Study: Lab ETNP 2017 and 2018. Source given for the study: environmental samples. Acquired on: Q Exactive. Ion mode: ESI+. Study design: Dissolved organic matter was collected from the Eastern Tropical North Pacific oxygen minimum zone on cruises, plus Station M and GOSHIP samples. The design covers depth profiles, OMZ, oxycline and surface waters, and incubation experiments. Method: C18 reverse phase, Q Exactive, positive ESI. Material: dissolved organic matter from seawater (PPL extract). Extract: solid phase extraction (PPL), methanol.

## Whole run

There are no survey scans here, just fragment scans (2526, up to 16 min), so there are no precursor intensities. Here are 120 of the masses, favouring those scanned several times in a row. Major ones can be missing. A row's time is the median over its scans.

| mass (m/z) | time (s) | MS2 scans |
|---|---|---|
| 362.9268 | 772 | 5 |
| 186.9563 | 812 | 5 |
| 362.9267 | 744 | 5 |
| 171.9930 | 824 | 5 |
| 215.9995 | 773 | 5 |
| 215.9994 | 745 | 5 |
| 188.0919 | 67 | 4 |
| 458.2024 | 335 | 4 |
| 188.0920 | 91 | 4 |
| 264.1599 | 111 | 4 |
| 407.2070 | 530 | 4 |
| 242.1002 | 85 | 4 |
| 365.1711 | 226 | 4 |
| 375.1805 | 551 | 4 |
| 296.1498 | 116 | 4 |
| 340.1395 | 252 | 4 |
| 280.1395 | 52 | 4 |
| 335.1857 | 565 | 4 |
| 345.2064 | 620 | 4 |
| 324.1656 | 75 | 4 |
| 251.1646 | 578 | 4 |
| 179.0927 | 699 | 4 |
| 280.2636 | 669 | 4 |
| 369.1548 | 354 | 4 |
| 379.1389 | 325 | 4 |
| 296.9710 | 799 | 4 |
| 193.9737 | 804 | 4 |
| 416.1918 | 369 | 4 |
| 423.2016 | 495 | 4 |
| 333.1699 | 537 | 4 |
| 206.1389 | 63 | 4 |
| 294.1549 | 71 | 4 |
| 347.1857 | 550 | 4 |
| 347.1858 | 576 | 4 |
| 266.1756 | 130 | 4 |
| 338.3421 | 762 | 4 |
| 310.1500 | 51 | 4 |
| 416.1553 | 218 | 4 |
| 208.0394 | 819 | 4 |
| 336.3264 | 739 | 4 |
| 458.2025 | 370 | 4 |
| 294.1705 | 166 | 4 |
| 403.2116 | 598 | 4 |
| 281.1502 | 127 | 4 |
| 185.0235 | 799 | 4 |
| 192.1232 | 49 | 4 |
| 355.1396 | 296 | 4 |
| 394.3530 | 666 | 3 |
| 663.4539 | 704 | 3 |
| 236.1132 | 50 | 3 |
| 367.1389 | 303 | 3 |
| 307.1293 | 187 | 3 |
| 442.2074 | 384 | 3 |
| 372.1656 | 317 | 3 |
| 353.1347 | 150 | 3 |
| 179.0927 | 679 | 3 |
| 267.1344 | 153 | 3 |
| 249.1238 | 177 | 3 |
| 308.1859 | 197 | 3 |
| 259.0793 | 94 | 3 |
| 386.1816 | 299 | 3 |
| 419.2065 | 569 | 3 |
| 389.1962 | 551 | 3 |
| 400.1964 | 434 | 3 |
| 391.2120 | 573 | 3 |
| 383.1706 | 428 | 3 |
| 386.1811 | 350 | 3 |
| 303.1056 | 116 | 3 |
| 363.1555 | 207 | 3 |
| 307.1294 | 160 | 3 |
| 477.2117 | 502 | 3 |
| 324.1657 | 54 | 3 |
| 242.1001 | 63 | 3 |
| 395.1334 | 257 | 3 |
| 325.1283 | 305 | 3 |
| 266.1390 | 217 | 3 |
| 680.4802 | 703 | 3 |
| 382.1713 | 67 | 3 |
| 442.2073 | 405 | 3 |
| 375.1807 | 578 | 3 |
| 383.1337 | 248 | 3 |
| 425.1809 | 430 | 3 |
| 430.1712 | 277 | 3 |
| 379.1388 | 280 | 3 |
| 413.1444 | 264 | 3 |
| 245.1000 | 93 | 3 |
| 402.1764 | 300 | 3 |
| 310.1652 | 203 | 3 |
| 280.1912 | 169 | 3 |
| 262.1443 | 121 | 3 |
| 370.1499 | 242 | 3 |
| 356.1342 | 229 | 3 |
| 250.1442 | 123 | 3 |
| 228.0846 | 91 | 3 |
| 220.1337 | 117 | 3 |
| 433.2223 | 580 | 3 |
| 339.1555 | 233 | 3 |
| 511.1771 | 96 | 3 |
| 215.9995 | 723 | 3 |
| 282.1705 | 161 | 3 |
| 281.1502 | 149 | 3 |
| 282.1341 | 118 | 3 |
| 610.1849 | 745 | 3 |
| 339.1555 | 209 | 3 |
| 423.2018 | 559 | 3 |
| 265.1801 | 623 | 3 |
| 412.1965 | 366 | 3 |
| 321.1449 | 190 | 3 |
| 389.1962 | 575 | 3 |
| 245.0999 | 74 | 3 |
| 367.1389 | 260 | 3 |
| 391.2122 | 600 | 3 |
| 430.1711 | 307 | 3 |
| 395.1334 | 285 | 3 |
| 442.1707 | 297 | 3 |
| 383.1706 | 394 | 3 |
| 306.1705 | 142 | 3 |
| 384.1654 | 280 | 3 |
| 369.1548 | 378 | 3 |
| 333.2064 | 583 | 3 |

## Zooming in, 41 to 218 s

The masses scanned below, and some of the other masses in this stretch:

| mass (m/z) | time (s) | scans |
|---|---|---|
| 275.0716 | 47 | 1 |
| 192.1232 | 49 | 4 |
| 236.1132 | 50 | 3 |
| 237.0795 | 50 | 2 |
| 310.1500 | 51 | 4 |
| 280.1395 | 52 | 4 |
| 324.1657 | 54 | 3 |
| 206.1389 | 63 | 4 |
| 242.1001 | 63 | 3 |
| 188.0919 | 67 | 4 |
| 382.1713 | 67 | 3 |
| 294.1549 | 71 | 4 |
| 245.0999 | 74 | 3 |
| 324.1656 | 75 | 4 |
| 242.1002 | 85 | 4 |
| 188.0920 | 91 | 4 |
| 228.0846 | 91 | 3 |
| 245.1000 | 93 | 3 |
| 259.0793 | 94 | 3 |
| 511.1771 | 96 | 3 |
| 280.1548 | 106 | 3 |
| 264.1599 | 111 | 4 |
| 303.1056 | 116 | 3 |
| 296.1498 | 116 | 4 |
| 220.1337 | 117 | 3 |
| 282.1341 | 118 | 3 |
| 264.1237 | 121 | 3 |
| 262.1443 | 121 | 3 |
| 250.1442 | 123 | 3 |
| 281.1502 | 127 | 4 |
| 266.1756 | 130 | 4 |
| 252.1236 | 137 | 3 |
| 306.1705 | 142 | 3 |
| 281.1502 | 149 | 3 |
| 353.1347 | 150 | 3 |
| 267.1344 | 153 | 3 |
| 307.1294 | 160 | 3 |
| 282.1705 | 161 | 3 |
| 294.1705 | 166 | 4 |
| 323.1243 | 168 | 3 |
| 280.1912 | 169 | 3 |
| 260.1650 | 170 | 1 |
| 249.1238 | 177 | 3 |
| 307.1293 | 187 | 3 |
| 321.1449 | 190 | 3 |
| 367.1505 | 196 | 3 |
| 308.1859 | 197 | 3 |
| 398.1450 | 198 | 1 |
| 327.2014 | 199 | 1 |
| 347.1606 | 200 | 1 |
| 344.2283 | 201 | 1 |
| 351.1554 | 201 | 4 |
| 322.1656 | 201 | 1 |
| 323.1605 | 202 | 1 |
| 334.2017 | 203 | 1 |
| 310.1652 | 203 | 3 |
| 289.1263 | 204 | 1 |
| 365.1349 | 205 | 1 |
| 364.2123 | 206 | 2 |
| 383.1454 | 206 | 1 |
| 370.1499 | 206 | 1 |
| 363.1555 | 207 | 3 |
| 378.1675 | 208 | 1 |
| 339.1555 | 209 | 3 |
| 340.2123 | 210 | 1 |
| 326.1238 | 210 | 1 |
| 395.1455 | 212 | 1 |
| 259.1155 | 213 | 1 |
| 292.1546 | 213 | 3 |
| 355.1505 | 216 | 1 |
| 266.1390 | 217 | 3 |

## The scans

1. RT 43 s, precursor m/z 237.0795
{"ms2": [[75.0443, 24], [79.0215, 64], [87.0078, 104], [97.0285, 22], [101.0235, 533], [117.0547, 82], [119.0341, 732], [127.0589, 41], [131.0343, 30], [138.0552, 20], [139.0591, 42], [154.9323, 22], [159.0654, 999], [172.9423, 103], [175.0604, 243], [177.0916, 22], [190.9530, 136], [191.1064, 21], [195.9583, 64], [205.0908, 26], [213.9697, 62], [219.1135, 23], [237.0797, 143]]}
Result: Ranked ion formulas (unconfirmed): C9H17O5S+ 0.54. If right, neutral C9H16O5S, [M+H]+. Under C9H17O5S+: fragments: 175.0604 C7H11O5+, 159.0654 C7H11O4+, 119.0341 C4H7O4+, 117.0547 C5H9O3+, 101.0235 C4H5O3+, 87.0078 C3H3O3+. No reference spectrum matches.

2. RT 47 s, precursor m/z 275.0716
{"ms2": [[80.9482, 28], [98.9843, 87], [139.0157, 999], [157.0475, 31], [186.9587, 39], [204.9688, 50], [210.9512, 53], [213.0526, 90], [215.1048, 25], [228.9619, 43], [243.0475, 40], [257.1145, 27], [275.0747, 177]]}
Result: Ranked ion formulas (unconfirmed): C8H20O6PS+ 0.28. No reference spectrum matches.

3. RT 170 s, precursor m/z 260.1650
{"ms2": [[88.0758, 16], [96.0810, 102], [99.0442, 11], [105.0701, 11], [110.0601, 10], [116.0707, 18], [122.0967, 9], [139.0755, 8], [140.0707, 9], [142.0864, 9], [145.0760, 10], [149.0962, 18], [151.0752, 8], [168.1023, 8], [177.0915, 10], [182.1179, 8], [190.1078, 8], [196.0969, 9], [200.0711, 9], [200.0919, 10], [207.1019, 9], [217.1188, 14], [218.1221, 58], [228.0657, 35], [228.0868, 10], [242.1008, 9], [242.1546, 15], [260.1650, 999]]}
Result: Mass differences fit H2O to 242.1546. Fragments: 149.0962 C10H13O+, 116.0707 C5H10NO2+, 96.0810 C6H10N+. Ion formula probably C16H22NO2+.

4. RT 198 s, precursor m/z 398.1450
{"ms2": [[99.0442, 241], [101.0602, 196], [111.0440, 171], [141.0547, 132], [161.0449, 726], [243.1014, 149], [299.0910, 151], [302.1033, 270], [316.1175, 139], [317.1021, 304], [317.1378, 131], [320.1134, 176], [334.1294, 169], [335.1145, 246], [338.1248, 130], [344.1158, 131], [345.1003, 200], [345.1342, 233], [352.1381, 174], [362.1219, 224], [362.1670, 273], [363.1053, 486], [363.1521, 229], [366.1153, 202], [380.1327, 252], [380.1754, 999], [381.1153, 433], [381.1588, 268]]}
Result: Mass differences fit C2H4O2 to 338.1248, CH2O2 + H2O to 334.1294. Assigned product ions: 317.1021 C17H17O6+, 302.1033 C16H16NO5+, 161.0449 C6H9O5+, 99.0442 C5H7O2+. Ion formula probably C18H24NO9+.

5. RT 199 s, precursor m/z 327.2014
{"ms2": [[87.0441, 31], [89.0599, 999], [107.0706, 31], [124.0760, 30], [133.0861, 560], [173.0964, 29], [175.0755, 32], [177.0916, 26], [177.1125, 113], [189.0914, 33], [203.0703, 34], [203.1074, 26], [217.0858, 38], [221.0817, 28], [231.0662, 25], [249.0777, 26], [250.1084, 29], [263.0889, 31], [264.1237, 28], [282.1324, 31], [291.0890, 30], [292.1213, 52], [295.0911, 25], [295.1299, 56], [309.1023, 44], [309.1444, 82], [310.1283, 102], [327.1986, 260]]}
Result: Assigned ions: 177.1125 C8H17O4+, 133.0861 C6H13O3+, 89.0599 C4H9O2+. Tentatively heptaethylene glycol, OCCOCCOCCOCCOCCOCCOCCO or a related isomer (C14H30O8, [M+H]+).
Possible structures for C14H30O8 [M+H]+ (probability): heptaethylene glycol, OCCOCCOCCOCCOCCOCCOCCO (14%); other (86%)

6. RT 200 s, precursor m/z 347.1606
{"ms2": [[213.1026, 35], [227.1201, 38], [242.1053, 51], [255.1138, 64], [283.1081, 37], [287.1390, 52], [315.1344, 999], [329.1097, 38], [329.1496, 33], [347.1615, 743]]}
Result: Mass differences fit CH4O to 315.1344. Tentatively COc1cc(-c2nc3c(n2O)C(=O)CC(C)(C)C3)cc(OC)c1OC or a related isomer (C18H22N2O5, [M+H]+).

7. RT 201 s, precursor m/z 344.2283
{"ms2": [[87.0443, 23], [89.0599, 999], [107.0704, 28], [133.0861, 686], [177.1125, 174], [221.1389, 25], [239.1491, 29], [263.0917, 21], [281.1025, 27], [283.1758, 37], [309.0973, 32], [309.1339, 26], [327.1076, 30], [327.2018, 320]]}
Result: Elutes with scan 5, and together they fit one molecule, C14H30O8, as [M+H]+ there and [M+NH4]+ here. C14H30O8, seen as [M+NH4]+; assigned to heptaethylene glycol, OCCOCCOCCOCCOCCOCCOCCO. Class: Organooxygen compounds.
Possible structures for C14H30O8 [M+NH4]+ (probability): heptaethylene glycol, OCCOCCOCCOCCOCCOCCOCCO (95%); other (5%)

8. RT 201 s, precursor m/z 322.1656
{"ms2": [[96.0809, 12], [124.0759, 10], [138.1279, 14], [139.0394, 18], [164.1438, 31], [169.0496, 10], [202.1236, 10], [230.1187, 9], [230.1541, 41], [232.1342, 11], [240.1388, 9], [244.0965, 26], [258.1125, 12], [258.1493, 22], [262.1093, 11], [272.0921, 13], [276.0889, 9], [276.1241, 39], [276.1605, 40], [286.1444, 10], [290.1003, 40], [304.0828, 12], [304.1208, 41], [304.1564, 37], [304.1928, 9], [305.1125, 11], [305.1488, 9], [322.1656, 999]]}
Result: Mass differences fit H2O to 304.1564, CH2O2 to 276.1605, C2H6O to 276.1241, CH2O2 + H2O to 258.1493. Assigned product ions: 276.1605 C16H22NO3+, 230.1541 C15H20NO+. Likely formula C17H23NO5 ([M+H]+, ion C17H24NO5+).

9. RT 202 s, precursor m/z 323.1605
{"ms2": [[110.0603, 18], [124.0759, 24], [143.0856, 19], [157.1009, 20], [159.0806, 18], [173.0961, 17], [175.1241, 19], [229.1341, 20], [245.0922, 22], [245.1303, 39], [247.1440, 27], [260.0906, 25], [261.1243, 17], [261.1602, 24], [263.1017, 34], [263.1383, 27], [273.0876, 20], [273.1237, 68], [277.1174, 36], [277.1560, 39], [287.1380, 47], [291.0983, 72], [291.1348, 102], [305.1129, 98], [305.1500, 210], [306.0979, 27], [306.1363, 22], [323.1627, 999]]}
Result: Mass differences fit H2O to 305.1500, CH4O to 291.1348, CH2O2 to 277.1560. Low-mass fragments fit 157.1009 C12H13+, 143.0856 C11H11+, 124.0759 C7H10NO+, 110.0603 C6H8NO+. Formula: undetermined. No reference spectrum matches.

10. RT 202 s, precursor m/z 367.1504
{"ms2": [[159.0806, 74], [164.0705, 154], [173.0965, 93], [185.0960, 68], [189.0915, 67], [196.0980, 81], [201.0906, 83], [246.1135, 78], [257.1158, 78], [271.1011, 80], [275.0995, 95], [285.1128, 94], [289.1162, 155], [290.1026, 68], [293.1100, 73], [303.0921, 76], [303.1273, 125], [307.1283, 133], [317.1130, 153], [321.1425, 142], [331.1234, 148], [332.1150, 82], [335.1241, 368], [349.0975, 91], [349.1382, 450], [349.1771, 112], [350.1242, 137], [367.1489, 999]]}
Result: Mass differences fit NH3 to 350.1242, CH4O to 335.1241, C2H4O2 to 307.1283, C8H13NO5 to 164.0705. Ion formula C17H23N2O7+; adduct and structure open.

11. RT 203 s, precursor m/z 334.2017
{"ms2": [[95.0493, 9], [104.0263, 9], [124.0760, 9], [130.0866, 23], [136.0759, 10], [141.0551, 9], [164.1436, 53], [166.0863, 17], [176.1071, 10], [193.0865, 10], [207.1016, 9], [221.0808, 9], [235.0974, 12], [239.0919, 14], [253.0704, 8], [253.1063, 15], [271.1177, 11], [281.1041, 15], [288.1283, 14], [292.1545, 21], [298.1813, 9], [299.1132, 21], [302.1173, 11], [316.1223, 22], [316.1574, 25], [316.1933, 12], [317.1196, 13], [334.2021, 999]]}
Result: Mass differences fit 2 H2O to 298.1813, C3H6 to 292.1545. Ion formula probably C19H28NO4+. A better scan would help confirm this.
Possible structures for C19H27NO4 [M+H]+ (probability): Drotebanol, COc1ccc2c(c1OC)C13CCN(C)C(C2)C1(O)CCC(O)C3 (17%); CCOc1ccccc1C1C2CCCCC2(O)CCN1C(=O)OC (4%); Methiosetin, CC(O)C1C(=O)C(=C(O)C2C(C)C=CC3CCCCC32)C(=O)N1C (3%); other (76%)

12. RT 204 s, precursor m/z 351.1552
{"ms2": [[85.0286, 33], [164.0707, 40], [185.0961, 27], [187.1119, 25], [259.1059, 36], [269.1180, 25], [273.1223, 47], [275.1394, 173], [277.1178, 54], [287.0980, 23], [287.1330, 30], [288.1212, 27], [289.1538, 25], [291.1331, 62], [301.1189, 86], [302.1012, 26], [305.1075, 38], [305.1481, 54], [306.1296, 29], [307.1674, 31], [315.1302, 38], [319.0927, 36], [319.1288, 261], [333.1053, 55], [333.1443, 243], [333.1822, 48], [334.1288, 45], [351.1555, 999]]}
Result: Mass differences fit NH3 to 334.1288, H2O to 333.1443, CH4O to 319.1288, C2H4O2 to 291.1331. Assigned ions: 333.1443 C17H21N2O5+, 319.1288 C16H19N2O5+. Ion formula probably C17H23N2O6+.

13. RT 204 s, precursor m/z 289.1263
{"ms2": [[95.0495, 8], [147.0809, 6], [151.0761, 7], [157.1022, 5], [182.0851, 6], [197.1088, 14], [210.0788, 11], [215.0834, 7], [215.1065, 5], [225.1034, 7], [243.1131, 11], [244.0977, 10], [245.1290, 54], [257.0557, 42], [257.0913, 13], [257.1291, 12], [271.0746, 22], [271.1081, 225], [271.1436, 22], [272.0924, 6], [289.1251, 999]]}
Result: Ion formula C11H22NaO7+; adduct and structure open. This ion alone may not settle the call.

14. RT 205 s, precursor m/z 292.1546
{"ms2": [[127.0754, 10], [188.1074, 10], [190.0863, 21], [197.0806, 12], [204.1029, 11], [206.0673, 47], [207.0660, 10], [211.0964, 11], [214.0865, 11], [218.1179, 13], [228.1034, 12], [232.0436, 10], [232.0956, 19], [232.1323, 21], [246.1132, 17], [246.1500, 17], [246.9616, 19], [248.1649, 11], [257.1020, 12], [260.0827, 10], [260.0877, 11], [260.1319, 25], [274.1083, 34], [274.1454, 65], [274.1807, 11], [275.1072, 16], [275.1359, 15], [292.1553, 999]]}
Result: Mass differences fit H2O to 274.1454, CO2 to 248.1649, CH2O2 to 246.1500, C2H6O to 246.1132. Ion formula C16H22NO4+; adduct and structure open.

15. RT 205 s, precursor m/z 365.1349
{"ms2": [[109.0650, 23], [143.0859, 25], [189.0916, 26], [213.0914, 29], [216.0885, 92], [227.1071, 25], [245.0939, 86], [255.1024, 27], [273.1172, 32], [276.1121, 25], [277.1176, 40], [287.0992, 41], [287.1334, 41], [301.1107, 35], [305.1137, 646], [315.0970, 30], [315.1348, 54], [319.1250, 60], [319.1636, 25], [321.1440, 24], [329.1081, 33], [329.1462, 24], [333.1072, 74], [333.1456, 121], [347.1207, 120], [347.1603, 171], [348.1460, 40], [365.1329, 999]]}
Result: Mass differences fit C2H4O2 to 305.1137. Ion formula probably C17H21N2O7+. A better scan would help confirm this.

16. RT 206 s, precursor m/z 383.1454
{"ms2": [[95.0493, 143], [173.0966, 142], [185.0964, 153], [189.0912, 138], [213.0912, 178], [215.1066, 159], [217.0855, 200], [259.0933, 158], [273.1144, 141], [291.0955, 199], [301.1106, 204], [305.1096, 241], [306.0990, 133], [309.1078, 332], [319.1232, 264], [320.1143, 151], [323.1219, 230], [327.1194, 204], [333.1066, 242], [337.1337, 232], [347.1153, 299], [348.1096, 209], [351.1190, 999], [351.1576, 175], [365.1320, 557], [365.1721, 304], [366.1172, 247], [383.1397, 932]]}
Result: Mass differences fit CH4O to 351.1190, H2O + NH3 to 348.1096. Low-mass fragments fit 95.0493 C6H7O+. Formula: undetermined. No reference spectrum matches.

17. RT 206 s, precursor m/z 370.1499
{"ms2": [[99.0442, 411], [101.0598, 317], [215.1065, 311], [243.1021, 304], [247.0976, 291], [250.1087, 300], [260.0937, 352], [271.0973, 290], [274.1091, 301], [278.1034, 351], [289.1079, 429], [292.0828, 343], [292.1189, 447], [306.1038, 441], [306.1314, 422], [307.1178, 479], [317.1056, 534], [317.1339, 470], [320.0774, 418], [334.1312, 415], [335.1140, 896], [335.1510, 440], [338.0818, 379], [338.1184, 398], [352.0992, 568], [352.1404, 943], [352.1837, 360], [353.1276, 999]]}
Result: Mass differences fit H2O to 352.1404, H2O + NH3 to 335.1140. Ion formula C17H24NO8+; adduct and structure open. A better scan would help confirm this.

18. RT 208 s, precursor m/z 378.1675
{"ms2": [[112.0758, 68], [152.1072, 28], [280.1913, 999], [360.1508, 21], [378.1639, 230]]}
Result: Mass differences fit H3PO4 to 280.1913. Low-mass fragments fit 112.0758 C6H10NO+. Ranked ion formulas (unconfirmed): C16H29NO7P+ 0.09. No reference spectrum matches.

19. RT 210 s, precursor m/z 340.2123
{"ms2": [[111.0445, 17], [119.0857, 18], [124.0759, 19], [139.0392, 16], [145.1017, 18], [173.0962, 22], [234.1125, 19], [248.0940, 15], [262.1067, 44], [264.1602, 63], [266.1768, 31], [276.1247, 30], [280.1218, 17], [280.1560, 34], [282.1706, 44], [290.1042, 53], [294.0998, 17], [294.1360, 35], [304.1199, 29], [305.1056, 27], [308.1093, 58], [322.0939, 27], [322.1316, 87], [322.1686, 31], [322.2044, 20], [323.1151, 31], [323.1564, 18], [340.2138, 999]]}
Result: Ion formula probably C18H30NO5+. This ion alone may not settle the call.

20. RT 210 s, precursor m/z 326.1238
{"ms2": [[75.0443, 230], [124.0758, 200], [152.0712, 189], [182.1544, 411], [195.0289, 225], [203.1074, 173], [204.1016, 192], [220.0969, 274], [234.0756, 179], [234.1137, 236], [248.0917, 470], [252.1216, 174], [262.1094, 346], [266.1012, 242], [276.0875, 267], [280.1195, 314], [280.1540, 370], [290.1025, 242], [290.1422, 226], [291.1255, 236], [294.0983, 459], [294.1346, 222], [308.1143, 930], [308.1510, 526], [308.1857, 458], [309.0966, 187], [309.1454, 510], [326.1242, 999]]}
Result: Mass differences fit H2O to 308.1143, CH4O to 294.0983, 2 H2O to 290.1025, CH2O2 to 280.1195. Likely formula C15H19NO7 ([M+H]+, ion C15H20NO7+).

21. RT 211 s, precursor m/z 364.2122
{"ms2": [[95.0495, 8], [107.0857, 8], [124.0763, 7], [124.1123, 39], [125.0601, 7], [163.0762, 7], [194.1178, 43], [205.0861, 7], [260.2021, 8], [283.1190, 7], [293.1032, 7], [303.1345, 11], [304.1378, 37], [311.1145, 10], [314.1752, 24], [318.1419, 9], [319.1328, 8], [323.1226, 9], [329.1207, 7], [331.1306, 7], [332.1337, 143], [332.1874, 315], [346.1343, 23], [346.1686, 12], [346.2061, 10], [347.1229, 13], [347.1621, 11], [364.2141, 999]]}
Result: Likely formula C20H29NO5 ([M+H]+, ion C20H30NO5+).

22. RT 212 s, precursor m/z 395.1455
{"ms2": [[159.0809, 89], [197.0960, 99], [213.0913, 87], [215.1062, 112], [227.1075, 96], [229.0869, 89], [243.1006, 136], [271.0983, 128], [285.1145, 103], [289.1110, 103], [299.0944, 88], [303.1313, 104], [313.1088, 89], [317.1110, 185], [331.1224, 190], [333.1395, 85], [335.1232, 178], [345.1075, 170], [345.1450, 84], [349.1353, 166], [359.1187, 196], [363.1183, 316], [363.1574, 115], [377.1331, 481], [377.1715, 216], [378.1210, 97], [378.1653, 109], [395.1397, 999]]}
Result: Formula: undetermined. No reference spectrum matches.

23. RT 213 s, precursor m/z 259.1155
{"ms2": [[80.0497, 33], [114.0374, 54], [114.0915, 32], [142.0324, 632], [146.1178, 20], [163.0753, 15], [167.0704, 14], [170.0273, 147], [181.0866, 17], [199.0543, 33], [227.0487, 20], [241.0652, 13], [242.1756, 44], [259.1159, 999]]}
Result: Ion formula C10H20NaO6+; adduct and structure open. This ion alone may not settle the call.

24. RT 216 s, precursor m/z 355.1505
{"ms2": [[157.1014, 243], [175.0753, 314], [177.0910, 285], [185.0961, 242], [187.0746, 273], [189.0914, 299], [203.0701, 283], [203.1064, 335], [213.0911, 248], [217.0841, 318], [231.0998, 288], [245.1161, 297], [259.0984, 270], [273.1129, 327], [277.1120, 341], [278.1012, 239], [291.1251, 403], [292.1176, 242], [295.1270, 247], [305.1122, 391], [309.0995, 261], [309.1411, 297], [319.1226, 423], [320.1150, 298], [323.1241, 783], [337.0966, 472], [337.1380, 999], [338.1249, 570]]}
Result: Mass differences fit NH3 to 338.1249, CH4O to 323.1241. Low-mass fragments fit 157.1014 C12H13+. Formula: undetermined. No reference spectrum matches.

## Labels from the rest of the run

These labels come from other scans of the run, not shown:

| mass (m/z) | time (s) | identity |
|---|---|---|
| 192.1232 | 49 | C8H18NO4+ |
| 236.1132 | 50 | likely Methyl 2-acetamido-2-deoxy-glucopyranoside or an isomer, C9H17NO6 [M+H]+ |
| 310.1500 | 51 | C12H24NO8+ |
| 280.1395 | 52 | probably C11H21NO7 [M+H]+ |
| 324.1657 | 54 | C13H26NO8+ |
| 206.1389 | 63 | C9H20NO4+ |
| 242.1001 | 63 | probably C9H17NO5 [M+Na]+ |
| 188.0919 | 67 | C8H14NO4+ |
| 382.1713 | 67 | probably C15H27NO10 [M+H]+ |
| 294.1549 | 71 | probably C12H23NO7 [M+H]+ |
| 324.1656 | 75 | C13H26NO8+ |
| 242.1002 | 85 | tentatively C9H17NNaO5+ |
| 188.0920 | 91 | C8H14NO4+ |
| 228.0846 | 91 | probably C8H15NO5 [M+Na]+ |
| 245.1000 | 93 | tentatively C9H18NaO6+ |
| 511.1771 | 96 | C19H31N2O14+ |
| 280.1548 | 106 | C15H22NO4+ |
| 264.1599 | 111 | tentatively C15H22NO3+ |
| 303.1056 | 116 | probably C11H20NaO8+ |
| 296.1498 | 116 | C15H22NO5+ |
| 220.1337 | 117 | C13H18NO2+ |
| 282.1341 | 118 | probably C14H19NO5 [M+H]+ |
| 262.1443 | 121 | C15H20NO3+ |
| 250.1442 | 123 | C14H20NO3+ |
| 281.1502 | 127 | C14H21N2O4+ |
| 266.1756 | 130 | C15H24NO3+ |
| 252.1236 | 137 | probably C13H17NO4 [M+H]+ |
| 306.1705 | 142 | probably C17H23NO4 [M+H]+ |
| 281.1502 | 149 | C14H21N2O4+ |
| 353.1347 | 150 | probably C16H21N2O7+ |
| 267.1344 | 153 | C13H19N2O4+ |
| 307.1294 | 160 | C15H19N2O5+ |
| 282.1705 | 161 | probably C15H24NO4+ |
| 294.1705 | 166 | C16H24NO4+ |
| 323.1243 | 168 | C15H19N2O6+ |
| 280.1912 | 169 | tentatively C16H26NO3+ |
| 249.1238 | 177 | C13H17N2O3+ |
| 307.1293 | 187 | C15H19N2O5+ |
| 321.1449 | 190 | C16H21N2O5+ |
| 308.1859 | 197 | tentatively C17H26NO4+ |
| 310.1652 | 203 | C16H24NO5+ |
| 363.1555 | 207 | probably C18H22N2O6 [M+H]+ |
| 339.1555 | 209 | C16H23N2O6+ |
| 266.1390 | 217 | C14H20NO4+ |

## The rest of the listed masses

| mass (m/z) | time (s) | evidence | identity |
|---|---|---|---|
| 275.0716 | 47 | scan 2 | unknown |
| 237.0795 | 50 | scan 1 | unknown |
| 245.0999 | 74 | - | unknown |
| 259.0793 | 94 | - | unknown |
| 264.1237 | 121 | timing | probably [M+H-H2O]+ of the molecule that gives 282.1341 (C14H19NO5) |
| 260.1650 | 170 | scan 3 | tentatively C16H22NO2+ |
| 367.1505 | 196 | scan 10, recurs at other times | C17H23N2O7+ (perhaps background, or a peak's tail) |
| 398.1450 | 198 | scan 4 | tentatively C18H24NO9+ |
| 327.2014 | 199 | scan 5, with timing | probably [M+H]+ of the molecule that gives 344.2283 (heptaethylene glycol), usually a lab contaminant |
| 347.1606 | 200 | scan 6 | tentatively COc1cc(-c2nc3c(n2O)C(=O)CC(C)(C)C3)cc(OC)c1OC or an isomer, C18H22N2O5 [M+H]+ |
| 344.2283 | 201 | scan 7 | heptaethylene glycol, C14H30O8 [M+NH4]+, usually a lab contaminant |
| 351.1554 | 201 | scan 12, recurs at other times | tentatively C17H23N2O6+ (perhaps background, or a peak's tail) |
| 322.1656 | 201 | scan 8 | probably C17H23NO5 [M+H]+ |
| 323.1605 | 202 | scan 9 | unknown |
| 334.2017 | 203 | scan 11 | tentatively C19H28NO4+ |
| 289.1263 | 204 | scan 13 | probably C11H22NaO7+ |
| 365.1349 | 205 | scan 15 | tentatively C17H21N2O7+ |
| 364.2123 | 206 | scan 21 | probably C20H29NO5 [M+H]+ |
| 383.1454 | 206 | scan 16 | unknown |
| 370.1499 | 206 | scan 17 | probably C17H24NO8+ |
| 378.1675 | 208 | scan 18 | unknown |
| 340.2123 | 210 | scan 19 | tentatively C18H30NO5+ |
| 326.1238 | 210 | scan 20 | probably C15H19NO7 [M+H]+ |
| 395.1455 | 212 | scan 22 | unknown |
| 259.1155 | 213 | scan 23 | probably C10H20NaO6+ |
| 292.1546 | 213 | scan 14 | probably C16H22NO4+ |
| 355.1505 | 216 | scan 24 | unknown |

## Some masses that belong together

- At 118 s, 2 masses probably come from one molecule, C14H19NO5: 282.1341 [M+H]+ and 264.1237 [M+H-H2O]+.
- At 201 s, 2 masses probably come from one molecule, heptaethylene glycol (C14H30O8), usually a lab contaminant: 344.2283 [M+NH4]+ and 327.2014 [M+H]+.